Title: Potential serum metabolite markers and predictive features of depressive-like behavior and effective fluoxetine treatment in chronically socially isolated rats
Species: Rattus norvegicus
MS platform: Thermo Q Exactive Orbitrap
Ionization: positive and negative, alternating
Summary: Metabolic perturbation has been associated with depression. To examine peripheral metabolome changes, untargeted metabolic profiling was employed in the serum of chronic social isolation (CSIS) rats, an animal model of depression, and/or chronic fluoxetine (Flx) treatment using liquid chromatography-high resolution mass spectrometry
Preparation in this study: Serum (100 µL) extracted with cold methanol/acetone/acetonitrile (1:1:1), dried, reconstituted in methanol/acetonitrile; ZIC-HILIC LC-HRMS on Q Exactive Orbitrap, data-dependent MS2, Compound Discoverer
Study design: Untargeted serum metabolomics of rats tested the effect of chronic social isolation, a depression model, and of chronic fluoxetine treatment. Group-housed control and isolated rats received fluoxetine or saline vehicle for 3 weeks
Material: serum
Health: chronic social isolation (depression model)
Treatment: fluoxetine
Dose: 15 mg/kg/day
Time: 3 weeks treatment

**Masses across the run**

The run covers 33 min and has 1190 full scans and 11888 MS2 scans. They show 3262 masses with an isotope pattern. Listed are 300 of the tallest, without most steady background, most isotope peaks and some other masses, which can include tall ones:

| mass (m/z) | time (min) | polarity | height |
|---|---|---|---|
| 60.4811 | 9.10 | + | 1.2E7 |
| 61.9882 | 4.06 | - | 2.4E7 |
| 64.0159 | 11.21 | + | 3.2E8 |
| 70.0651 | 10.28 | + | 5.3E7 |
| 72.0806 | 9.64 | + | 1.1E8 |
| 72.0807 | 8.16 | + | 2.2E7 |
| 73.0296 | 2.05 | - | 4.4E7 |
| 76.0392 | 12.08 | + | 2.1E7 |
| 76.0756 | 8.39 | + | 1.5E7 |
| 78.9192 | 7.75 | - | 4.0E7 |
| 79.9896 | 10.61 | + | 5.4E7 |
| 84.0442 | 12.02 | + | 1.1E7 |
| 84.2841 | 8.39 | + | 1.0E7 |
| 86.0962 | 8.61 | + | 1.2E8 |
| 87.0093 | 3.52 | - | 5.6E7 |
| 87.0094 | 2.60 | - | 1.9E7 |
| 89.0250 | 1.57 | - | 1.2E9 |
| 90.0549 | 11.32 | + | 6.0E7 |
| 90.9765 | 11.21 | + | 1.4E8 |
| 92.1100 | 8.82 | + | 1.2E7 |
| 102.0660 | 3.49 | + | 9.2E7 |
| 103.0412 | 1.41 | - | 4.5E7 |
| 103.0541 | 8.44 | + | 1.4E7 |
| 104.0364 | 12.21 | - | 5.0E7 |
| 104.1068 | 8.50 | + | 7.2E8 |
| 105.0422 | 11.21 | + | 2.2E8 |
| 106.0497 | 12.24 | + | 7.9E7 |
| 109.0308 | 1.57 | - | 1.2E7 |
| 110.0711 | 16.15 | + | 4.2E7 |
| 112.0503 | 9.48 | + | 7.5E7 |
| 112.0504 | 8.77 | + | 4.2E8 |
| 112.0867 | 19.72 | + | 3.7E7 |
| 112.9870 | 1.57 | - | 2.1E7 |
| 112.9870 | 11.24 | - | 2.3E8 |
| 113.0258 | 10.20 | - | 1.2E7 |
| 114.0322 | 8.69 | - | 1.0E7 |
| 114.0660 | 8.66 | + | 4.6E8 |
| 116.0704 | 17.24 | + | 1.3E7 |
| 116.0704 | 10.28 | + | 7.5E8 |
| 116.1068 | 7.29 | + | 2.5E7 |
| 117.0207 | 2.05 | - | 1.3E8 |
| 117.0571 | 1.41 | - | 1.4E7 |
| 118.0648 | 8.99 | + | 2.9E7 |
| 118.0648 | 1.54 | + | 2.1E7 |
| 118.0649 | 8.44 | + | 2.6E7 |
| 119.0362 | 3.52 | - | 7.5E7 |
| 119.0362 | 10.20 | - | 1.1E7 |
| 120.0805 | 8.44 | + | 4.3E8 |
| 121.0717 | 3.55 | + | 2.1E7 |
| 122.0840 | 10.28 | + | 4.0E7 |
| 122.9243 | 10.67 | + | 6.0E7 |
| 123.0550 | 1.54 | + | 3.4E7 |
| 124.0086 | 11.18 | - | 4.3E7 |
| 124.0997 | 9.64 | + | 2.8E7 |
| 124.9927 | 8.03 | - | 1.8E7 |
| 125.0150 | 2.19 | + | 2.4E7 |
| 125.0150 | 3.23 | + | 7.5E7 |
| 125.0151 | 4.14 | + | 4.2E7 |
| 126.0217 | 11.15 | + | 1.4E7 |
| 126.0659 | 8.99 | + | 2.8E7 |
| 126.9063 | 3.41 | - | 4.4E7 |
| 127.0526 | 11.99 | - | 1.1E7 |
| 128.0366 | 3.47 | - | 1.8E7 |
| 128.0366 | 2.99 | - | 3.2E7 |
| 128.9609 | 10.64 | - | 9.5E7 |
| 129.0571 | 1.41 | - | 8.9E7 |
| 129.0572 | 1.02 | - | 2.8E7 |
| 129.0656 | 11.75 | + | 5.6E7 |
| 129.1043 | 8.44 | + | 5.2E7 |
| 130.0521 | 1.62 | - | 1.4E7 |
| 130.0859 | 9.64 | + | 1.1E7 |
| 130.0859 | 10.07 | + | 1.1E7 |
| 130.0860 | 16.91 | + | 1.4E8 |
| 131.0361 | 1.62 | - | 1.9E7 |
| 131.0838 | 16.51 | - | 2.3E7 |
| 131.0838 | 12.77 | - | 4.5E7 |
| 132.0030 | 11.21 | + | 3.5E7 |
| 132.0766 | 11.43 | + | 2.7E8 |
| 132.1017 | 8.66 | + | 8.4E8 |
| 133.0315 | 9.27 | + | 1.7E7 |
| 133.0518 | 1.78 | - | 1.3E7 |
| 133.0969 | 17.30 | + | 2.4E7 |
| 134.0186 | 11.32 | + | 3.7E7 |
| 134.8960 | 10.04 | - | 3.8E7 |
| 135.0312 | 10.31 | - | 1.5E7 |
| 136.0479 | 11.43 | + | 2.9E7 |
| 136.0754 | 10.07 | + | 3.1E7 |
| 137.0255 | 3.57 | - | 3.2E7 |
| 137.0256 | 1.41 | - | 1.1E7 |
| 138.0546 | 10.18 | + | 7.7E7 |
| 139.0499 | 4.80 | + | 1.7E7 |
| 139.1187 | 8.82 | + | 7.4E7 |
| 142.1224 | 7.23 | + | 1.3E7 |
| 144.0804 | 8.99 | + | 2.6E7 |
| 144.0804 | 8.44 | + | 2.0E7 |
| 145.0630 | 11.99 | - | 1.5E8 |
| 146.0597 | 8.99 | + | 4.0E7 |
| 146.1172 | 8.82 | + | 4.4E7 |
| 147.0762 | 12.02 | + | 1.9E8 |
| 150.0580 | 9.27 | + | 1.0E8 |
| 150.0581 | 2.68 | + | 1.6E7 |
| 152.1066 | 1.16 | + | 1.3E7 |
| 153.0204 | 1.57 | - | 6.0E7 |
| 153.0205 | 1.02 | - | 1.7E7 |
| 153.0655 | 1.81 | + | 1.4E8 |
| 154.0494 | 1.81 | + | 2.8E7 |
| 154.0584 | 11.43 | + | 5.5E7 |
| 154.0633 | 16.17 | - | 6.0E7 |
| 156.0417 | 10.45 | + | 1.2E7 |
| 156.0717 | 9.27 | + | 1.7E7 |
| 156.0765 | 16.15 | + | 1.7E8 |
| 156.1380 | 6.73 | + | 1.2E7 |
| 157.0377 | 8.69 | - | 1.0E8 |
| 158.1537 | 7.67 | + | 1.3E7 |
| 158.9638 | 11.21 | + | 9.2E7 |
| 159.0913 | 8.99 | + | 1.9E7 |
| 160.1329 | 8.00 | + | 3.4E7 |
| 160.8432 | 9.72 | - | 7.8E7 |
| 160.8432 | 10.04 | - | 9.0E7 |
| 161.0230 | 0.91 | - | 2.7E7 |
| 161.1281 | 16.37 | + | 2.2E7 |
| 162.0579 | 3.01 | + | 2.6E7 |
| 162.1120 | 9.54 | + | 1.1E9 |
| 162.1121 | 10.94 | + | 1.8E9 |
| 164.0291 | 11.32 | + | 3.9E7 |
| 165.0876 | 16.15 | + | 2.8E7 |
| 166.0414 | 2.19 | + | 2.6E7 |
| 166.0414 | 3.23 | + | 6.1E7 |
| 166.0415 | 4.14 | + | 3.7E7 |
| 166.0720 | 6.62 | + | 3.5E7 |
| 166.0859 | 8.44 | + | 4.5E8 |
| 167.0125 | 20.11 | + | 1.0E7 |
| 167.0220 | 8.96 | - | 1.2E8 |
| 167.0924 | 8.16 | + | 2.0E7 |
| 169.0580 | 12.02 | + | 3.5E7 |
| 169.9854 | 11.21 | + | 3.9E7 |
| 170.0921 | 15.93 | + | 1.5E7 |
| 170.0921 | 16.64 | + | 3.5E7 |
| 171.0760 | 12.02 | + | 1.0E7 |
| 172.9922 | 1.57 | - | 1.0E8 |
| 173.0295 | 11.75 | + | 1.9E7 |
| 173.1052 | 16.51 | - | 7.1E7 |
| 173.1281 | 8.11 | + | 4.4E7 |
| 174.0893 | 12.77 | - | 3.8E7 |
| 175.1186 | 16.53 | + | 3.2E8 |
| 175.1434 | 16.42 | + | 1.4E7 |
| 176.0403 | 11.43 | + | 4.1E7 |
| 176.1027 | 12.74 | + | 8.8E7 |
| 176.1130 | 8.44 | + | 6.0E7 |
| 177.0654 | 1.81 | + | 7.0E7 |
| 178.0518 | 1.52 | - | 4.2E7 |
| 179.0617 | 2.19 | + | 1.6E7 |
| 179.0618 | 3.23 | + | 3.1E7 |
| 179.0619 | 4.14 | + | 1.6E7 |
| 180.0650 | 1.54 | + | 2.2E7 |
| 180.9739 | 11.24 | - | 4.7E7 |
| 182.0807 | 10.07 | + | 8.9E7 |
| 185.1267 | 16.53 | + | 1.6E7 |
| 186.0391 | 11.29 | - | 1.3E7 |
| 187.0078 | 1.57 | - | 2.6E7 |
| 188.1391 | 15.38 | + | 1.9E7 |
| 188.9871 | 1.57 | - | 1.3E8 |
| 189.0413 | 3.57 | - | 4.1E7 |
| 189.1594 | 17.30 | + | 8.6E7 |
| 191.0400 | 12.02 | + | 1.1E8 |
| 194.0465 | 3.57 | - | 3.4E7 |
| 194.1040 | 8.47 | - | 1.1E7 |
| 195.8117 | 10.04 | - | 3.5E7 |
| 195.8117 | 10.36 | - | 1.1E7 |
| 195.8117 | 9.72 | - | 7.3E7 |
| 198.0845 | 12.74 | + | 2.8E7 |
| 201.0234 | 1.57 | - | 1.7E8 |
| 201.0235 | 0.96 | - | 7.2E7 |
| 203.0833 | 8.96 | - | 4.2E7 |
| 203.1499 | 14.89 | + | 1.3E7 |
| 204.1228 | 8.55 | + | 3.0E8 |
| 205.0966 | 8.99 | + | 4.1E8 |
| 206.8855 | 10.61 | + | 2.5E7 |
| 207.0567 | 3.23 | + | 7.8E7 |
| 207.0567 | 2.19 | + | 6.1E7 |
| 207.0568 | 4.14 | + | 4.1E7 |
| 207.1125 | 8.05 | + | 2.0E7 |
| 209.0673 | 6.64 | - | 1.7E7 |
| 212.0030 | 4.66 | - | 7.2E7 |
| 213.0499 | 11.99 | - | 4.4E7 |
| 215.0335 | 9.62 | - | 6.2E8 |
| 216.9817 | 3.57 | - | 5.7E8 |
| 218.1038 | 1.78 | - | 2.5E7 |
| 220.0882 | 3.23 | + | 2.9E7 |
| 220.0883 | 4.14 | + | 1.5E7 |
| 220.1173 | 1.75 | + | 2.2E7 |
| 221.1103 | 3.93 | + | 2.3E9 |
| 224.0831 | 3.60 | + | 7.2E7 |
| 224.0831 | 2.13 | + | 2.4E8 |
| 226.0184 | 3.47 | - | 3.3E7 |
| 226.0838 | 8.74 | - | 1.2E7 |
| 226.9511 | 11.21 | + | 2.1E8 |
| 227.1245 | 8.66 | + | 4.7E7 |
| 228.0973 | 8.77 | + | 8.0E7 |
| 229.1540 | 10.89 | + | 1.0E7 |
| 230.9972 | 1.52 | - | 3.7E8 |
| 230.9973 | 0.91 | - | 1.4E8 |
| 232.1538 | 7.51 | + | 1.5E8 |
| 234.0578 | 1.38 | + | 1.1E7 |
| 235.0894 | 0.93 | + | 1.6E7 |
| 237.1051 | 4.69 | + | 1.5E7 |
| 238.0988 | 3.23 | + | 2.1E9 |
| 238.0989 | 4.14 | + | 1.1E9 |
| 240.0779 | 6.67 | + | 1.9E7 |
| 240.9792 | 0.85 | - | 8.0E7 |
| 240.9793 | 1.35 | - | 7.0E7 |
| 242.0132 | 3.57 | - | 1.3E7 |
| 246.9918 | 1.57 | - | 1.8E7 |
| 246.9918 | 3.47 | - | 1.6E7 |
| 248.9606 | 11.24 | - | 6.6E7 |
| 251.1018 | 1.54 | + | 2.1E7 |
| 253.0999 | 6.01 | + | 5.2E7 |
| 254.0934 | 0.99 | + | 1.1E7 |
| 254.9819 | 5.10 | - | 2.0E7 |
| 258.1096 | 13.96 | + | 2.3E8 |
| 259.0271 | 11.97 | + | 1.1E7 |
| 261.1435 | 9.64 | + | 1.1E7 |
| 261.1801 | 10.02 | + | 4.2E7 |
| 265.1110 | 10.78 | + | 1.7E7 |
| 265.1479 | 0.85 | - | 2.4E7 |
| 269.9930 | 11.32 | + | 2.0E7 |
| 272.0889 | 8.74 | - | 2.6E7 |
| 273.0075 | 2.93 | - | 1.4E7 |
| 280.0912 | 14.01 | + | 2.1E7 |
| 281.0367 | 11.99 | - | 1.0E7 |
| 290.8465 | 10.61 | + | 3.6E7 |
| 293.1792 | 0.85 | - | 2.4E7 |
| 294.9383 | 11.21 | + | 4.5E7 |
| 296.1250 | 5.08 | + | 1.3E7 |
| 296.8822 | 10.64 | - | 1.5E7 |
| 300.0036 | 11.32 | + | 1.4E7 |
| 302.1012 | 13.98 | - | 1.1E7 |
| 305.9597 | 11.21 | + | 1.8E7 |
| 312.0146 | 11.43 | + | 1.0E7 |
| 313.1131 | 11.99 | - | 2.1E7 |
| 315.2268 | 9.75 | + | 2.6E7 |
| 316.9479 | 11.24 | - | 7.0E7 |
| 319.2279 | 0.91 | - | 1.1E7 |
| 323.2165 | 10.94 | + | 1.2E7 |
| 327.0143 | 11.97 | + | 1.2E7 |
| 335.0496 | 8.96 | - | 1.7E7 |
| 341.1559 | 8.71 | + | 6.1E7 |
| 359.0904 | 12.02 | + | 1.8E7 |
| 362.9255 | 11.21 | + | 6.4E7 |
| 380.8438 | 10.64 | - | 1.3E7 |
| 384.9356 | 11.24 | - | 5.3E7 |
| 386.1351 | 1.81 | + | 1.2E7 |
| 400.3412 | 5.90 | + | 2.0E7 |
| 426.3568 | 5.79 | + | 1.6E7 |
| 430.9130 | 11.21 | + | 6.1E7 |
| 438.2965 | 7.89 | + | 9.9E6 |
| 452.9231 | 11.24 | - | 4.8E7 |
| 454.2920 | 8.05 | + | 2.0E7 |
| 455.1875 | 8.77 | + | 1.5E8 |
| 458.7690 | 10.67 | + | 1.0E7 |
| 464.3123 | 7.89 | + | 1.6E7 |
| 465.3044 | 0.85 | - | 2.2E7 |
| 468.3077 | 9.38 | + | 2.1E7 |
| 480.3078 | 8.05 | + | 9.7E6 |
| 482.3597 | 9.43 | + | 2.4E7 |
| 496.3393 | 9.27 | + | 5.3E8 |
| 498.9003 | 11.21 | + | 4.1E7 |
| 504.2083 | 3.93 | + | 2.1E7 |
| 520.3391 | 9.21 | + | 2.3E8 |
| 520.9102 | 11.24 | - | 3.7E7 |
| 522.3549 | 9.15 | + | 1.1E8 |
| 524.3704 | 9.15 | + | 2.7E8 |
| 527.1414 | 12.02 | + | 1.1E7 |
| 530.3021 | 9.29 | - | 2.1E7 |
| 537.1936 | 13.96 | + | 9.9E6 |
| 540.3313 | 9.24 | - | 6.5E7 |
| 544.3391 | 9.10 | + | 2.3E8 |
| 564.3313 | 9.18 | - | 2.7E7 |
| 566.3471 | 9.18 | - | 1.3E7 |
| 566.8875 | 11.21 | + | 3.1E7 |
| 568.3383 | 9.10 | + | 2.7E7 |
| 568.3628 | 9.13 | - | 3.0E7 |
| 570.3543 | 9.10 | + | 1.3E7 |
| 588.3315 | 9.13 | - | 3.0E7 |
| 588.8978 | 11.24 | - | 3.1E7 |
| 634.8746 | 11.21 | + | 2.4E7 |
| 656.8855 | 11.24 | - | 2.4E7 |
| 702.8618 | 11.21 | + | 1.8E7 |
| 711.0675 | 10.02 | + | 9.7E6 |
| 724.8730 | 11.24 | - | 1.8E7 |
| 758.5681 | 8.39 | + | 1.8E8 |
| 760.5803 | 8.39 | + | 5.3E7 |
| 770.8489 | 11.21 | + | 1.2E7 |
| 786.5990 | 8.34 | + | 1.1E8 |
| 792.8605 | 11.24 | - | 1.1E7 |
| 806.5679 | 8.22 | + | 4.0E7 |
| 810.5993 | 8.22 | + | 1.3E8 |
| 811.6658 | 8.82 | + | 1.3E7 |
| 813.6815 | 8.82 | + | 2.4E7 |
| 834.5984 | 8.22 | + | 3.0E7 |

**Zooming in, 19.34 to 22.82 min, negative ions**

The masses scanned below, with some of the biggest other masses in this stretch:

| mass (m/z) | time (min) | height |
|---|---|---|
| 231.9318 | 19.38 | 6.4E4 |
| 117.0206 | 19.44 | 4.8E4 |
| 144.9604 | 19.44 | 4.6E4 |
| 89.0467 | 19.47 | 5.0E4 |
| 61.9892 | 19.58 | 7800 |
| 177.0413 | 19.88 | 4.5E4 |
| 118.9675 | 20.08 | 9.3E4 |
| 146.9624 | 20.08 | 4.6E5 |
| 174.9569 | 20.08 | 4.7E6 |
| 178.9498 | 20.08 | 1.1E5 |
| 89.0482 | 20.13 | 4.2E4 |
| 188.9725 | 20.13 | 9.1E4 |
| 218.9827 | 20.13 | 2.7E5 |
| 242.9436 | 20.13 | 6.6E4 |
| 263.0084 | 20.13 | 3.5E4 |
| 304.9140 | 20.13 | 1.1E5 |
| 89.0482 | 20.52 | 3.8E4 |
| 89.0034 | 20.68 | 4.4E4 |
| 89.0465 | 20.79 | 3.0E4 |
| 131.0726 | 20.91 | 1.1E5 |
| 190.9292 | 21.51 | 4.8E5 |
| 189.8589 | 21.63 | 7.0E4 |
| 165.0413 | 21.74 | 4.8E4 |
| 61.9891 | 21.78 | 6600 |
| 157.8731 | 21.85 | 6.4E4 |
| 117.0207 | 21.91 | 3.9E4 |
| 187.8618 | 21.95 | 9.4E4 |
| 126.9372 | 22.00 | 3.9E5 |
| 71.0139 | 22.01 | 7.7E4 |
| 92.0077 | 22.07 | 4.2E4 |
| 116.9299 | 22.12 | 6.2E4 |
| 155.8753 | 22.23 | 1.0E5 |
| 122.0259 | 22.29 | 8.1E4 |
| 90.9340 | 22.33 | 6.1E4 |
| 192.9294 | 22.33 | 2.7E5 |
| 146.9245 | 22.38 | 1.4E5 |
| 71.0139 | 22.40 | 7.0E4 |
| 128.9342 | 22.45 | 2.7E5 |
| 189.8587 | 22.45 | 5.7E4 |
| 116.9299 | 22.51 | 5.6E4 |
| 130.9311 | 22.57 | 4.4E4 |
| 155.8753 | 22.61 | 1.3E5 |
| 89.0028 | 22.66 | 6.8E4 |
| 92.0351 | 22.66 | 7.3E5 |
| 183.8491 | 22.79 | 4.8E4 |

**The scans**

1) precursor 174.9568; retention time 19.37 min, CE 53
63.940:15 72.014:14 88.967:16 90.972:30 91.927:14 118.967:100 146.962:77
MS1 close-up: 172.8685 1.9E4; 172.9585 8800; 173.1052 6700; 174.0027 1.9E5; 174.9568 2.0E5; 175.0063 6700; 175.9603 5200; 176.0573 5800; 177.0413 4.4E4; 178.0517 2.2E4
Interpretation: Reads as calcium adduct ion (CaC3H3O6-). (p = 0.89)

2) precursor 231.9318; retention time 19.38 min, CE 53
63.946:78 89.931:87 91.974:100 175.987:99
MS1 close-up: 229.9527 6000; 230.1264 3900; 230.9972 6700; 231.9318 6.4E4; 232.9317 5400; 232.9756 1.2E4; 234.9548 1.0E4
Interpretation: Reads as inorganic or metal-containing ion. (p = 0.65)

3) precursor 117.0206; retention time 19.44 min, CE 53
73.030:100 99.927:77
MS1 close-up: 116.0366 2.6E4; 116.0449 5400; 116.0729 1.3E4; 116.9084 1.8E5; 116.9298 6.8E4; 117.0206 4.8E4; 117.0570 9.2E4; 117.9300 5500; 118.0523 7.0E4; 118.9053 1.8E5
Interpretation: Best ion formula, uncertain: C5HN4-. This ion alone may not settle the call. The spectrum may be mixed.

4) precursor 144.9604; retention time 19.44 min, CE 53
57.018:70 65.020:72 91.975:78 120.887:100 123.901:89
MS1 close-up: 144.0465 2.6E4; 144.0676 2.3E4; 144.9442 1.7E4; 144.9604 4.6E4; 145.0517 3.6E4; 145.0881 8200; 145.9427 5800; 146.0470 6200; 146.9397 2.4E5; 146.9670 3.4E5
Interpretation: Reads as inorganic or metal-containing ion. (p = 0.65) The spectrum may be mixed.

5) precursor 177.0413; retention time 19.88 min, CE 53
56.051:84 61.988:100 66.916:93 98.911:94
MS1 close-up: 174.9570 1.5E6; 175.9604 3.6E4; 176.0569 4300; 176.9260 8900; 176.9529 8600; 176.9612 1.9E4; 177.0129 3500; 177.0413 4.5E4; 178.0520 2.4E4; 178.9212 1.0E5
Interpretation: Best ion formula, uncertain: C7H5N4O2-. Some main peaks are unassigned, so the spectrum may be mixed.

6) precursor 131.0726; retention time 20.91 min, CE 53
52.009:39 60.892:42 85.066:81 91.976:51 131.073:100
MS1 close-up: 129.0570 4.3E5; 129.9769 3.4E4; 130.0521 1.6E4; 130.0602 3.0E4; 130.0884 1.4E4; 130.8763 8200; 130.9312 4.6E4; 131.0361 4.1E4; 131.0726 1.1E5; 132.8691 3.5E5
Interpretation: Best ion formula, uncertain: C6H11O3-.

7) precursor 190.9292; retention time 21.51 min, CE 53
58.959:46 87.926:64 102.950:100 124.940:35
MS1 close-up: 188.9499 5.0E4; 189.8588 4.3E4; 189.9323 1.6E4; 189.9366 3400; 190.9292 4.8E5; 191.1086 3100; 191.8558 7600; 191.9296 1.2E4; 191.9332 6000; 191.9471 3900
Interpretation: Reads as inorganic or metal-containing ion. (p = 0.65)

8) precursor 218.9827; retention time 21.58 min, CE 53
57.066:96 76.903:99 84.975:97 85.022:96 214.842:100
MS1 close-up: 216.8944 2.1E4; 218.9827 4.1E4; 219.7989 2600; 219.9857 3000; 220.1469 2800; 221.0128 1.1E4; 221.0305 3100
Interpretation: Reads as inorganic or metal-containing ion. (p = 0.65)

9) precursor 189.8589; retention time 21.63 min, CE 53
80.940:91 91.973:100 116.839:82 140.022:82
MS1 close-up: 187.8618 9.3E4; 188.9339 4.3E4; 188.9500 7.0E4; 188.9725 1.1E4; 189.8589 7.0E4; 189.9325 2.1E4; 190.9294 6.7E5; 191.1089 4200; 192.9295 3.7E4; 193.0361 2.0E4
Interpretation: Reads as inorganic or metal-containing ion. (p = 0.65)

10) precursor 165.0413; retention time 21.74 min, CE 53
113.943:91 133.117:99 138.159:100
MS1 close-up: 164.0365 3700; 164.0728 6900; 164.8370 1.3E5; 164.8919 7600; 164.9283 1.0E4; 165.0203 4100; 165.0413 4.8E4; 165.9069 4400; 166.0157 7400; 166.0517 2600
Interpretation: Best ion formula, uncertain: C6H5N4O2-. Some main peaks are unassigned, so the spectrum may be mixed. The spectrum may be mixed.

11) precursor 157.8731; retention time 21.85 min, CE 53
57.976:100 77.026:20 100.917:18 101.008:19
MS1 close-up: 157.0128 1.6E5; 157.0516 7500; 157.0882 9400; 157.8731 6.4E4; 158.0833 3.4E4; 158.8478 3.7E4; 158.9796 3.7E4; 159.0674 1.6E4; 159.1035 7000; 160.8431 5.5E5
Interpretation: Reads as inorganic or metal-containing ion. (p = 0.65)

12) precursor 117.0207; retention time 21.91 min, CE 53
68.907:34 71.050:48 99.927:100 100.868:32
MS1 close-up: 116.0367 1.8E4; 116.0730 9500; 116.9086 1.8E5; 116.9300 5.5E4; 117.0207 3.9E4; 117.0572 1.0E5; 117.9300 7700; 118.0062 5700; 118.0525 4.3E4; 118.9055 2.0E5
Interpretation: Reads as inorganic or metal-containing ion. (p = 0.65) The spectrum may be mixed.

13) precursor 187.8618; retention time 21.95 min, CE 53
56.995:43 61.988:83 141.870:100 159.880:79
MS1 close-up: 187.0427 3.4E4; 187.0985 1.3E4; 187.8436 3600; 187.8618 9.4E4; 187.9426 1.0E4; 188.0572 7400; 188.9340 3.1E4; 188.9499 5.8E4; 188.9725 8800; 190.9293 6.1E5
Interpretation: Reads as inorganic or metal-containing ion. A better scan would help confirm this. (p = 0.78)

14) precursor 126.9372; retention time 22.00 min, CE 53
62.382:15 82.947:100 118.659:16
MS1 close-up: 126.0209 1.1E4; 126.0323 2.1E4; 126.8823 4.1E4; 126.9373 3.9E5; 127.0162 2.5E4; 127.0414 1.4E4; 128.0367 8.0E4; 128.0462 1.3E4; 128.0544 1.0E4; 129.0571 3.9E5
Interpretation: Reads as inorganic or metal-containing ion. A better scan would help confirm this. (p = 0.78)

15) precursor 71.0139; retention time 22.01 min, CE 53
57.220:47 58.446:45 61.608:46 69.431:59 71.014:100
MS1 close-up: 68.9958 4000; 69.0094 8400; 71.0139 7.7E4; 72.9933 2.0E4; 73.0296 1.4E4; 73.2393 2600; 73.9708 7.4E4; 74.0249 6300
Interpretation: Best ion formula, uncertain: C3H3O2-. This ion alone may not settle the call. Some main peaks are unassigned, so the spectrum may be mixed.

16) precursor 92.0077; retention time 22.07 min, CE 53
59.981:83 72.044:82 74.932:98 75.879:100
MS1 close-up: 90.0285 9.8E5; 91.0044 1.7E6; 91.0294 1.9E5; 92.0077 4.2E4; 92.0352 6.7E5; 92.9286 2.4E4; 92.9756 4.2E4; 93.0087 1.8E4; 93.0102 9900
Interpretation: Reads as inorganic or metal-containing ion. (p = 0.65) The spectrum may be mixed.

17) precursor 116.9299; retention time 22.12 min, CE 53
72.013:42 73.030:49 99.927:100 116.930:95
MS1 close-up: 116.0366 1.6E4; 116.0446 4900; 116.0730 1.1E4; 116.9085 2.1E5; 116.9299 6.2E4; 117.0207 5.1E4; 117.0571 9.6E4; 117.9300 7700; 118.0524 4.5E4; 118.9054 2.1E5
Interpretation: Reads as inorganic or metal-containing ion. A better scan would help confirm this. (p = 0.78) The spectrum may be mixed.

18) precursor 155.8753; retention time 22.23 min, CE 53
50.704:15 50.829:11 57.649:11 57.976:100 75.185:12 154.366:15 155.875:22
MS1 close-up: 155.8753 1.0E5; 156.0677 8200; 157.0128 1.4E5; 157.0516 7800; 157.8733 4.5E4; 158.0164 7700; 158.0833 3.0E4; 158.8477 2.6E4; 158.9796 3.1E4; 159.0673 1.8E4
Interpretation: Reads as inorganic or metal-containing ion. A better scan would help confirm this. (p = 0.78)

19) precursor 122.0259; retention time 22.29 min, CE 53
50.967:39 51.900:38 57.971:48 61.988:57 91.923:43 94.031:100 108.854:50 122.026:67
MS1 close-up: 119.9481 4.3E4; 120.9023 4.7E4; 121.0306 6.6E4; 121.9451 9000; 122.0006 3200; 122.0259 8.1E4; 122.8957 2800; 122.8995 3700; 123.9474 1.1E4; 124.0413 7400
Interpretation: Reads as inorganic or metal-containing ion. (p = 0.65)

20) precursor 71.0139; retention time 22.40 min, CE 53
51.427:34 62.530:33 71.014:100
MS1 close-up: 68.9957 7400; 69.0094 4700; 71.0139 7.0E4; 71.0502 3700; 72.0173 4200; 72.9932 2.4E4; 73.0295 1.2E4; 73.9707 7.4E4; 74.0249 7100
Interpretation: Best ion formula, uncertain: C3H3O2-. This ion alone may not settle the call.

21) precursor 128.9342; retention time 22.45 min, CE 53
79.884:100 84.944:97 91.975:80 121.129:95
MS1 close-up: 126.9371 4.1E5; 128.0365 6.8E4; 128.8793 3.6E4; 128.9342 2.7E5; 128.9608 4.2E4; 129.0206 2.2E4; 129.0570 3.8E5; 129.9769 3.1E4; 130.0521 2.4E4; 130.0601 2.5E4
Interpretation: Reads as inorganic or metal-containing ion. (p = 0.65) The spectrum may be mixed.

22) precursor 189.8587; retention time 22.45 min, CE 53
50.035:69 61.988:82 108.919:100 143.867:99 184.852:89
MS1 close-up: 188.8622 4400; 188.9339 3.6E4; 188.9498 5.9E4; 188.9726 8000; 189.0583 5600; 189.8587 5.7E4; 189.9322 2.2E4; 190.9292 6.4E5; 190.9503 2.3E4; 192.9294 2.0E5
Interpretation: Reads as inorganic or metal-containing ion. (p = 0.65)

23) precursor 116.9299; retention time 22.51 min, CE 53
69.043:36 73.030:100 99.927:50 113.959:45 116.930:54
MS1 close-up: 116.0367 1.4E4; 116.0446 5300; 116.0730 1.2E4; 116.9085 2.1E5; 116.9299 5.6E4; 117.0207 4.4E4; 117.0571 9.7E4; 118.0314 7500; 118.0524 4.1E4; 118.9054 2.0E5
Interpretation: Reads as inorganic or metal-containing ion. A better scan would help confirm this. (p = 0.76) The spectrum may be mixed.

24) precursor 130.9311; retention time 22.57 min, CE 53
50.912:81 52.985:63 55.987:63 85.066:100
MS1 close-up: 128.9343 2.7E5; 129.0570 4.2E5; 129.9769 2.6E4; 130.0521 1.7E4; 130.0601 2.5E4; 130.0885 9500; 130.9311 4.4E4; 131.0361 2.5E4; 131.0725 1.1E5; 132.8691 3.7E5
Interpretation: Reads as inorganic or metal-containing ion. (p = 0.65) The spectrum may be mixed.

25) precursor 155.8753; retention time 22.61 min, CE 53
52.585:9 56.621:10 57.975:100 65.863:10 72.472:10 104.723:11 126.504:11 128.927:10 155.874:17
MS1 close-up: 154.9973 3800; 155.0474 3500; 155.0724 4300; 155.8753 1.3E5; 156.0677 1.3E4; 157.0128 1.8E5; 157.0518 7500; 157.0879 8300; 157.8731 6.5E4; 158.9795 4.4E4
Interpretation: Reads as inorganic or metal-containing ion. A better scan would help confirm this. (p = 0.78)

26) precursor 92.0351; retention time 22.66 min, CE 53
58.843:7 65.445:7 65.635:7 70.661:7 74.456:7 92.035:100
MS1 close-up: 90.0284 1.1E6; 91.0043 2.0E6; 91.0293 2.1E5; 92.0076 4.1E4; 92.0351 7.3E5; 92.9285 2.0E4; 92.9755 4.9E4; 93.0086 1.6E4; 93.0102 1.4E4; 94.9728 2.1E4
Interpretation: Best ion formula, uncertain: C2H6NO3-. A better scan would help confirm this.

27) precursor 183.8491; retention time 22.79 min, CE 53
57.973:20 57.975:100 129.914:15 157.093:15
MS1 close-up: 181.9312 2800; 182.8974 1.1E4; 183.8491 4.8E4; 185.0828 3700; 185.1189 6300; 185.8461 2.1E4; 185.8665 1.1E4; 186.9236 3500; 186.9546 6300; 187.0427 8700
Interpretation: Reads as inorganic or metal-containing ion. (p = 0.65)

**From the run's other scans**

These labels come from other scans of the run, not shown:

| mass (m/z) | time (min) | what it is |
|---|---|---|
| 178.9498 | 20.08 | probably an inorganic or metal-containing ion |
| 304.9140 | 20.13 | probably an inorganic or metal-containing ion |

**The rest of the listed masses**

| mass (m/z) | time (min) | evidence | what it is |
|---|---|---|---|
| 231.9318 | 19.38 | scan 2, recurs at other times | probably an inorganic or metal-containing ion (perhaps background, or a peak's tail) |
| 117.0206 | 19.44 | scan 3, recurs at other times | tentatively C5HN4- (the spectrum may be mixed) (perhaps background, or a peak's tail) |
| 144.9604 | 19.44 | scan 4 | probably an inorganic or metal-containing ion |
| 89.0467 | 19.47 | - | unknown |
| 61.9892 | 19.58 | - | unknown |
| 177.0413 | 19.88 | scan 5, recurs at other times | tentatively C7H5N4O2- (the spectrum may be mixed) (perhaps background, or a peak's tail) |
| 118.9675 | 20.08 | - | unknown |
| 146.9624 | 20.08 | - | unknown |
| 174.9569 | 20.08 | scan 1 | probably a calcium adduct ion |
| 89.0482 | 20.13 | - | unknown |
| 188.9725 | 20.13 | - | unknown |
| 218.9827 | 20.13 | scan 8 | probably an inorganic or metal-containing ion |
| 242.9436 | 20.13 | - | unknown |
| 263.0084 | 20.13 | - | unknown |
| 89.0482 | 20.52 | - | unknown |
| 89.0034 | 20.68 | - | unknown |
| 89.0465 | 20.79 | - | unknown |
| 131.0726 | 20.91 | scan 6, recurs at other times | tentatively C6H11O3- (perhaps background, or a peak's tail) |
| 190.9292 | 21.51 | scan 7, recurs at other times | probably an inorganic or metal-containing ion (perhaps background, or a peak's tail) |
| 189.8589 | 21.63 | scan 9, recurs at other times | probably an inorganic or metal-containing ion (perhaps background, or a peak's tail) |
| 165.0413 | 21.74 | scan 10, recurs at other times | tentatively C6H5N4O2- (the spectrum may be mixed) (perhaps background, or a peak's tail) |
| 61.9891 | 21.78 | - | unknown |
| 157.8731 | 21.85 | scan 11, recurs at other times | probably an inorganic or metal-containing ion (perhaps background, or a peak's tail) |
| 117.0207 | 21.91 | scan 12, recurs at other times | probably an inorganic or metal-containing ion (perhaps background, or a peak's tail) |
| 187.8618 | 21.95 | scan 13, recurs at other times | probably an inorganic or metal-containing ion (perhaps background, or a peak's tail) |
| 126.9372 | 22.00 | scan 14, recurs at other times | probably an inorganic or metal-containing ion (perhaps background, or a peak's tail) |
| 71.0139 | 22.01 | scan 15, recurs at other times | tentatively C3H3O2- (the spectrum may be mixed) (perhaps background, or a peak's tail) |
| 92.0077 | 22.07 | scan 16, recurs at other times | probably an inorganic or metal-containing ion (perhaps background, or a peak's tail) |
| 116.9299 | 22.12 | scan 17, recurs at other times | probably an inorganic or metal-containing ion (perhaps background, or a peak's tail) |
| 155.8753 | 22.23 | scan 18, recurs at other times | probably an inorganic or metal-containing ion (perhaps background, or a peak's tail) |
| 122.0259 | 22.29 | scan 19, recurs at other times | probably an inorganic or metal-containing ion (perhaps background, or a peak's tail) |
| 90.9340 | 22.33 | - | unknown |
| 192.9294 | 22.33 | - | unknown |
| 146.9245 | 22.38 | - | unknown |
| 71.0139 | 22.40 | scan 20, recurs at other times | tentatively C3H3O2- (perhaps background, or a peak's tail) |
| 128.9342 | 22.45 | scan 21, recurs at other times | probably an inorganic or metal-containing ion (perhaps background, or a peak's tail) |
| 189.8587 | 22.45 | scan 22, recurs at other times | probably an inorganic or metal-containing ion (perhaps background, or a peak's tail) |
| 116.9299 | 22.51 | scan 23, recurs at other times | probably an inorganic or metal-containing ion (perhaps background, or a peak's tail) |
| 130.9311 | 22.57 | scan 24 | probably an inorganic or metal-containing ion |
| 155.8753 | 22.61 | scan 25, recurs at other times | probably an inorganic or metal-containing ion (perhaps background, or a peak's tail) |
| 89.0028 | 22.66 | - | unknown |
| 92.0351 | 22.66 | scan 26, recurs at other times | tentatively C2H6NO3- (perhaps background, or a peak's tail) |
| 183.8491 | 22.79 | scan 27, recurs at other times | probably an inorganic or metal-containing ion (perhaps background, or a peak's tail) |